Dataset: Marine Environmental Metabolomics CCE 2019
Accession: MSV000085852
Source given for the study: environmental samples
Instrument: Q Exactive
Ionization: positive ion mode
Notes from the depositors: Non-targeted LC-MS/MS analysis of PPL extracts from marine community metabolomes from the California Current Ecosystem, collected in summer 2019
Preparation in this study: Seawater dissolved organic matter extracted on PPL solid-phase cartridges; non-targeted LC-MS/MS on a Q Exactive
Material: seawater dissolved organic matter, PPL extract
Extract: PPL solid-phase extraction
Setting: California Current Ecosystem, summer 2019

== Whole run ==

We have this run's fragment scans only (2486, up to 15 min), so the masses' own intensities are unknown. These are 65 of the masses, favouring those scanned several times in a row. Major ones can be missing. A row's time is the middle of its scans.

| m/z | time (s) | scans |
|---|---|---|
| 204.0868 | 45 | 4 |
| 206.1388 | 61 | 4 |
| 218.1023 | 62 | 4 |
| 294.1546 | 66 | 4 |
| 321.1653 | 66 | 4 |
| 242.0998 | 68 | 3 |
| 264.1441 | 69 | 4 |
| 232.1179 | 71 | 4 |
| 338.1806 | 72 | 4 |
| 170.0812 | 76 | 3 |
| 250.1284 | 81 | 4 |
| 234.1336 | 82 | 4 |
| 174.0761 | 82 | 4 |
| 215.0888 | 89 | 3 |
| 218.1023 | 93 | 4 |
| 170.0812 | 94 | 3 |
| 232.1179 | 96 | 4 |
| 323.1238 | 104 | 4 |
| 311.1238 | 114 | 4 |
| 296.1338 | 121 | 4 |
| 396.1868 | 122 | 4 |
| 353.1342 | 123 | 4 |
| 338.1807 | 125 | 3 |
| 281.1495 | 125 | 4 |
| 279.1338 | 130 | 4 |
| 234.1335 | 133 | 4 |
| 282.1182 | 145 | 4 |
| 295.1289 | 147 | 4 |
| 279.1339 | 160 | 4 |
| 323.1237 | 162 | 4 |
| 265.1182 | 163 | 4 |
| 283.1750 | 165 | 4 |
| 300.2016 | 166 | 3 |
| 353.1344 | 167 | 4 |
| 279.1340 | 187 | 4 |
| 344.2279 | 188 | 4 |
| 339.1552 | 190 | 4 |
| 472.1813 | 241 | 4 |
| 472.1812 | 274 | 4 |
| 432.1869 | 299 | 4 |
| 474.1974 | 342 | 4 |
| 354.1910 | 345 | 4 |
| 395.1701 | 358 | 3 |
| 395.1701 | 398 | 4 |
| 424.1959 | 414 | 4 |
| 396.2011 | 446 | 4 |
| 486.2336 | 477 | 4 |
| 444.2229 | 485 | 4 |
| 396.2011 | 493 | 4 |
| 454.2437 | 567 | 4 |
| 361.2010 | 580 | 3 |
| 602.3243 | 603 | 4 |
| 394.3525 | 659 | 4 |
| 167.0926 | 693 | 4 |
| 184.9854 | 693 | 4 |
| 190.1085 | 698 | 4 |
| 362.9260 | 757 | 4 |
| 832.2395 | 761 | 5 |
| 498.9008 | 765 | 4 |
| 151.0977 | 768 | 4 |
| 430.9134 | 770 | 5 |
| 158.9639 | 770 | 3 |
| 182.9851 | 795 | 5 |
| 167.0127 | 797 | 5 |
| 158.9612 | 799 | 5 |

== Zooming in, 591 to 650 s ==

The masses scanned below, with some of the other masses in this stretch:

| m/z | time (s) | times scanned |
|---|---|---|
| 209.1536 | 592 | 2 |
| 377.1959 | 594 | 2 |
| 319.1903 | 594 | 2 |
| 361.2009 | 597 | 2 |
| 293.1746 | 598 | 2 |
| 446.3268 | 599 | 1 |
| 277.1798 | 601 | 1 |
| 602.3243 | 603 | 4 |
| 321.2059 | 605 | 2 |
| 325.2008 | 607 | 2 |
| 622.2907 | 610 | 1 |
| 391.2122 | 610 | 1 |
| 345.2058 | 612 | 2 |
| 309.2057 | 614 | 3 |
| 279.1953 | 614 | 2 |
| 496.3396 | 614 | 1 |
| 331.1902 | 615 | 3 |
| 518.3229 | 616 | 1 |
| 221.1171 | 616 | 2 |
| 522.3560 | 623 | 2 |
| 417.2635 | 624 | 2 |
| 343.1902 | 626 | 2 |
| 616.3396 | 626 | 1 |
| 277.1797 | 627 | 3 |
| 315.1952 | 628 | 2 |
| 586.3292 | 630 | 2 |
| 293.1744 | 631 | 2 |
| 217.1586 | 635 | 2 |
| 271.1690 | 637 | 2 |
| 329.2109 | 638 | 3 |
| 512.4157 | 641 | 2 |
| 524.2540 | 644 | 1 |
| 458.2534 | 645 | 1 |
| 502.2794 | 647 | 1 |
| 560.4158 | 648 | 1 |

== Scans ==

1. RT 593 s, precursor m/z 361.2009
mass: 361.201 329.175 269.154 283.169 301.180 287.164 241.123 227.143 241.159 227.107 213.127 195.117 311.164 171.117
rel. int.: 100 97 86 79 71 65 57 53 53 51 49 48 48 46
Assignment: Composition C21H29O5+; not identified further. Confidence 1.00.
Annotated peaks:
171.117: C13H15+
195.117: C15H15+
213.127: C15H17O+
227.107: C15H15O2+
227.143: C16H19O+
241.123: C16H17O2+
241.159: C17H21O+
269.154: C18H21O2+ (C3H8O3 lost)
283.169: C19H23O2+ (C2H6O3 lost)
287.164: C18H23O3+ (C3H6O2 lost)
301.180: C19H25O3+ (C2H4O2 lost)
311.164: C20H23O3+
329.175: C20H25O4+ (CH4O lost)
361.201: C21H29O5+ (precursor)

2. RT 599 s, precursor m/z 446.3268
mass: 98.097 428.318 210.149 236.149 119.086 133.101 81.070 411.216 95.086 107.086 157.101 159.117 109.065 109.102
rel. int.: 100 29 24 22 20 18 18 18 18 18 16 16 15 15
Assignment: Composition C27H44NO4+; not identified further. Confidence 0.99.
Annotated peaks:
81.070: C6H9+
95.086: C7H11+
98.097: C6H12N+
107.086: C8H11+
109.065: C7H9O+
109.102: C8H13+
119.086: C9H11+
133.101: C10H13+
159.117: C12H15+
210.149: C12H20NO2+
428.318: C27H42NO3+ (H2O lost)

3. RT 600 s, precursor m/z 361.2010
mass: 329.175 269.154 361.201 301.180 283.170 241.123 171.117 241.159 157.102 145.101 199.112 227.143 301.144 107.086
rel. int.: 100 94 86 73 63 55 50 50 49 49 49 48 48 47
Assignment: Composition C21H29O5+; not identified further. Confidence 1.00.
Annotated peaks:
107.086: C8H11+
145.101: C11H13+
157.102: C12H13+
171.117: C13H15+
199.112: C14H15O+
227.143: C16H19O+
241.123: C16H17O2+
241.159: C17H21O+
269.154: C18H21O2+ (C3H8O3 lost)
283.170: C19H23O2+ (C2H6O3 lost)
301.144: C18H21O4+ (C3H8O lost)
301.180: C19H25O3+ (C2H4O2 lost)
329.175: C20H25O4+ (CH4O lost)
361.201: C21H29O5+ (precursor)

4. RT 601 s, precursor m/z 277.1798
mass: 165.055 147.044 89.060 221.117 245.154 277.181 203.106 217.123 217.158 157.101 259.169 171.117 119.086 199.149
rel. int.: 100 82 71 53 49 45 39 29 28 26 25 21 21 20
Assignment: Likely formula C17H24O3 ([M+H]+, ion C17H25O3+). Confidence 0.93.
Candidates for C17H24O3 [M+H]+, with the chance of each:
3,5-Di-tert-butyl-4-hydroxycinnamic acid, (E)-, CC(C)(C)c1cc(C=CC(=O)O)cc(C(C)(C)C)c1O 0.16
something else 0.84
Annotated peaks:
119.086: C9H11+
147.044: C9H7O2+
157.101: C12H13+
165.055: C9H9O3+
171.117: C13H15+
199.149: C15H19+ (C2H6O3 lost)
203.106: C13H15O2+ (C4H10O lost)
217.123: C14H17O2+ (C3H8O lost)
217.158: C15H21O+ (C2H4O2 lost)
221.117: C13H17O3+ (C4H8 lost)
245.154: C16H21O2+ (CH4O lost)
259.169: C17H23O2+ (H2O lost)
277.181: C17H25O3+ (precursor)

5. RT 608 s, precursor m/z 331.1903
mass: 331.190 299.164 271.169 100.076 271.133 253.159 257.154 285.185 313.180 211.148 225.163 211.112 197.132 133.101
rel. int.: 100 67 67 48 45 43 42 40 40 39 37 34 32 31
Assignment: Composition C20H27O4+; not identified further. Confidence 1.00.
Annotated peaks:
133.101: C10H13+
197.132: C15H17+
211.112: C15H15O+
211.148: C16H19+
225.163: C17H21+
253.159: C18H21O+ (C2H6O3 lost)
257.154: C17H21O2+ (C3H6O2 lost)
271.133: C17H19O3+ (C3H8O lost)
271.169: C18H23O2+ (C2H4O2 lost)
285.185: C19H25O2+ (CH2O2 lost)
299.164: C19H23O3+ (CH4O lost)
313.180: C20H25O3+ (H2O lost)
331.190: C20H27O4+ (precursor)

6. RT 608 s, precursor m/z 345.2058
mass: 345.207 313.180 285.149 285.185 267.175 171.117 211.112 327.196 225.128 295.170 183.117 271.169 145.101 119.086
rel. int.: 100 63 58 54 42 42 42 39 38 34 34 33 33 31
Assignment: Composition C21H29O4+; not identified further. Confidence 1.00.
Annotated peaks:
119.086: C9H11+
145.101: C11H13+
171.117: C13H15+
183.117: C14H15+
211.112: C15H15O+
225.128: C16H17O+
267.175: C19H23O+ (C2H6O3 lost)
271.169: C18H23O2+ (C3H6O2 lost)
285.149: C18H21O3+ (C3H8O lost)
285.185: C19H25O2+ (C2H4O2 lost)
295.170: C20H23O2+
313.180: C20H25O3+ (CH4O lost)
327.196: C21H27O3+ (H2O lost)
345.207: C21H29O4+ (precursor)

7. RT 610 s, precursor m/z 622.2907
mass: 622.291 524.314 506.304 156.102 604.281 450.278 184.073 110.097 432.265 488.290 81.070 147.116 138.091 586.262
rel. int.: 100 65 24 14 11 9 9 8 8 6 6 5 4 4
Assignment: Best formula C35H41F2N3O3S as [M+H]+; not identified further.
Annotated peaks:
81.070: C6H9+
110.097: C7H12N+
138.091: C8H12NO+
147.116: C11H15+
156.102: C8H14NO2+
506.304: C31H41FN3S+
604.281: C35H40F2N3O2S+ (H2O lost)
622.291: C35H42F2N3O3S+ (precursor)

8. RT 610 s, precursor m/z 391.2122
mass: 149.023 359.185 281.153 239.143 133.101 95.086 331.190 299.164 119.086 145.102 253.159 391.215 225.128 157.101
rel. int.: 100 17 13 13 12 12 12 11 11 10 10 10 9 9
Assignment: Likely formula C22H30O6 ([M+H]+, ion C22H31O6+). Confidence 0.85.
Annotated peaks:
95.086: C7H11+
119.086: C9H11+
133.101: C10H13+
145.102: C11H13+
149.023: C8H5O3+
157.101: C12H13+
225.128: C16H17O+
239.143: C17H19O+
253.159: C18H21O+
281.153: C19H21O2+
299.164: C19H23O3+ (C3H8O3 lost)
331.190: C20H27O4+ (C2H4O2 lost)
359.185: C21H27O5+ (CH4O lost)
391.215: C22H31O6+ (precursor)

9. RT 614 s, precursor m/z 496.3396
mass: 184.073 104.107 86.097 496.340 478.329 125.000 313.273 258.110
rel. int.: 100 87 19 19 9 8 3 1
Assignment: lysophosphatidylcholine; LPC 16:0; C24H50NO7P; [M+H]+. The spectrum gives chain length, not branching or attachment site.
Annotated peaks:
86.097: C5H12N+
104.107: C5H14NO+
125.000: C2H6O4P+
184.073: C5H15NO4P+
478.329: C24H49NO6P+ (H2O lost)
496.340: C24H51NO7P+ (precursor)

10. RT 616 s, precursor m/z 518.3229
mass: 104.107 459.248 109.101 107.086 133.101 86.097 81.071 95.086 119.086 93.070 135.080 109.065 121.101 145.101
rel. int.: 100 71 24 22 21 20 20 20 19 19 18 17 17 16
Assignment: Comes out with scan 9, and together they fit one molecule, C24H50NO7P, as [M+H]+ there and [M+Na]+ here. So this ion is probably C24H50NNaO7P+.
Annotated peaks:
81.071: C6H9+
86.097: C5H12N+
93.070: C7H9+
95.086: C7H11+
104.107: C5H14NO+
107.086: C8H11+
109.065: C7H9O+
109.101: C8H13+
119.086: C9H11+
121.101: C9H13+
133.101: C10H13+
135.080: C9H11O+
145.101: C11H13+
459.248: C21H41NaO7P+ (C3H9N lost)

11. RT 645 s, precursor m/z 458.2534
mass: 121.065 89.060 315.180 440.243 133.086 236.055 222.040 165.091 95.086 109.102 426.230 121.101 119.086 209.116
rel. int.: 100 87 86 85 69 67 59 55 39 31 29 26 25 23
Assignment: Best ion formula, uncertain: C26H36NO6+. Confidence 0.75.
Annotated peaks:
95.086: C7H11+
109.102: C8H13+
119.086: C9H11+
121.065: C8H9O+
121.101: C9H13+
165.091: C10H13O2+
222.040: C10H8NO5+
236.055: C11H10NO5+
315.180: C16H27O6+
426.230: C25H32NO5+ (CH4O lost)
440.243: C26H34NO5+ (H2O lost)

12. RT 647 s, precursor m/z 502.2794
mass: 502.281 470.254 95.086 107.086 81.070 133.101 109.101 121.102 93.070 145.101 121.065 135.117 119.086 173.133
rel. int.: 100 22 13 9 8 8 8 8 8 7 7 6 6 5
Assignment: Composition C28H40NO7+; not identified further. Confidence 0.95.
Annotated peaks:
81.070: C6H9+
93.070: C7H9+
95.086: C7H11+
107.086: C8H11+
109.101: C8H13+
119.086: C9H11+
121.065: C8H9O+
121.102: C9H13+
133.101: C10H13+
135.117: C10H15+
145.101: C11H13+
173.133: C13H17+
470.254: C27H36NO6+ (CH4O lost)
502.281: C28H40NO7+ (precursor)

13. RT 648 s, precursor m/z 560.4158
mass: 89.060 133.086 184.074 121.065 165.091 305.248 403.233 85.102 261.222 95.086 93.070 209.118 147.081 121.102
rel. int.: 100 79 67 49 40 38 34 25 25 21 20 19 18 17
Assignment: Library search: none. No formula scored well. Small ions: 121.102 C9H13+, 121.065 C8H9O+, 95.086 C7H11+, 93.070 C7H9+, 89.060 C4H9O2+, 85.102 C6H13+.

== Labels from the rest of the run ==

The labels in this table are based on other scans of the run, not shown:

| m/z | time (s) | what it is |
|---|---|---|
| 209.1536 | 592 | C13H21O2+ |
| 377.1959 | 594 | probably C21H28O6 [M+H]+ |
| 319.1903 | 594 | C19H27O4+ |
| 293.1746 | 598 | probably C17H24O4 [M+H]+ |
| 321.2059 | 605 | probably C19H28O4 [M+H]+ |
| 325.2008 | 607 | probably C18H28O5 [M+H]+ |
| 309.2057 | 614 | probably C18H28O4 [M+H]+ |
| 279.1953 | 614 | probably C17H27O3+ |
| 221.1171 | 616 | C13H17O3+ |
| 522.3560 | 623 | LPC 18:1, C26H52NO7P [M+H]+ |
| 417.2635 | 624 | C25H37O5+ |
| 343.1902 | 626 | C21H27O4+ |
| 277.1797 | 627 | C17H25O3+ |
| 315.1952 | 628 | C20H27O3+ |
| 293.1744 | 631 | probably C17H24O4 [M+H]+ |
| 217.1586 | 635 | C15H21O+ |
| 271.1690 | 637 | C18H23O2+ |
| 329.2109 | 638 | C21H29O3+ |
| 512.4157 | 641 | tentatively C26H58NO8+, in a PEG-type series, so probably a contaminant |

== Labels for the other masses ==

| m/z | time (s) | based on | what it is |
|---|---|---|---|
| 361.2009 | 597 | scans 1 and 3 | C21H29O5+ |
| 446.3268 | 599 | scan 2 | C27H44NO4+ |
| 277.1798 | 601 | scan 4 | probably C17H24O3 [M+H]+ |
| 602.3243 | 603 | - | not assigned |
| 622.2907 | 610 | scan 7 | probably C35H41F2N3O3S [M+H]+ |
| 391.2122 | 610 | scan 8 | probably C22H30O6 [M+H]+ |
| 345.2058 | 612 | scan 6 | C21H29O4+ |
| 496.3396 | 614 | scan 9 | LPC 16:0, C24H50NO7P [M+H]+ |
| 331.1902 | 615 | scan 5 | C20H27O4+ |
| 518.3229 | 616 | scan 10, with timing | probably [M+Na]+ of the molecule that gives 496.3396 (LPC 16:0) |
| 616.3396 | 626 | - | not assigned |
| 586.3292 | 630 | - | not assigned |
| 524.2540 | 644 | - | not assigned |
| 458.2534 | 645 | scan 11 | tentatively C26H36NO6+ |
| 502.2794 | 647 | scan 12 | C28H40NO7+ |
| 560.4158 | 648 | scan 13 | not assigned |

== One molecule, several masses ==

- At 614 s, 2 masses probably come from one molecule, LPC 16:0 (C24H50NO7P): 496.3396 [M+H]+ and 518.3229 [M+Na]+.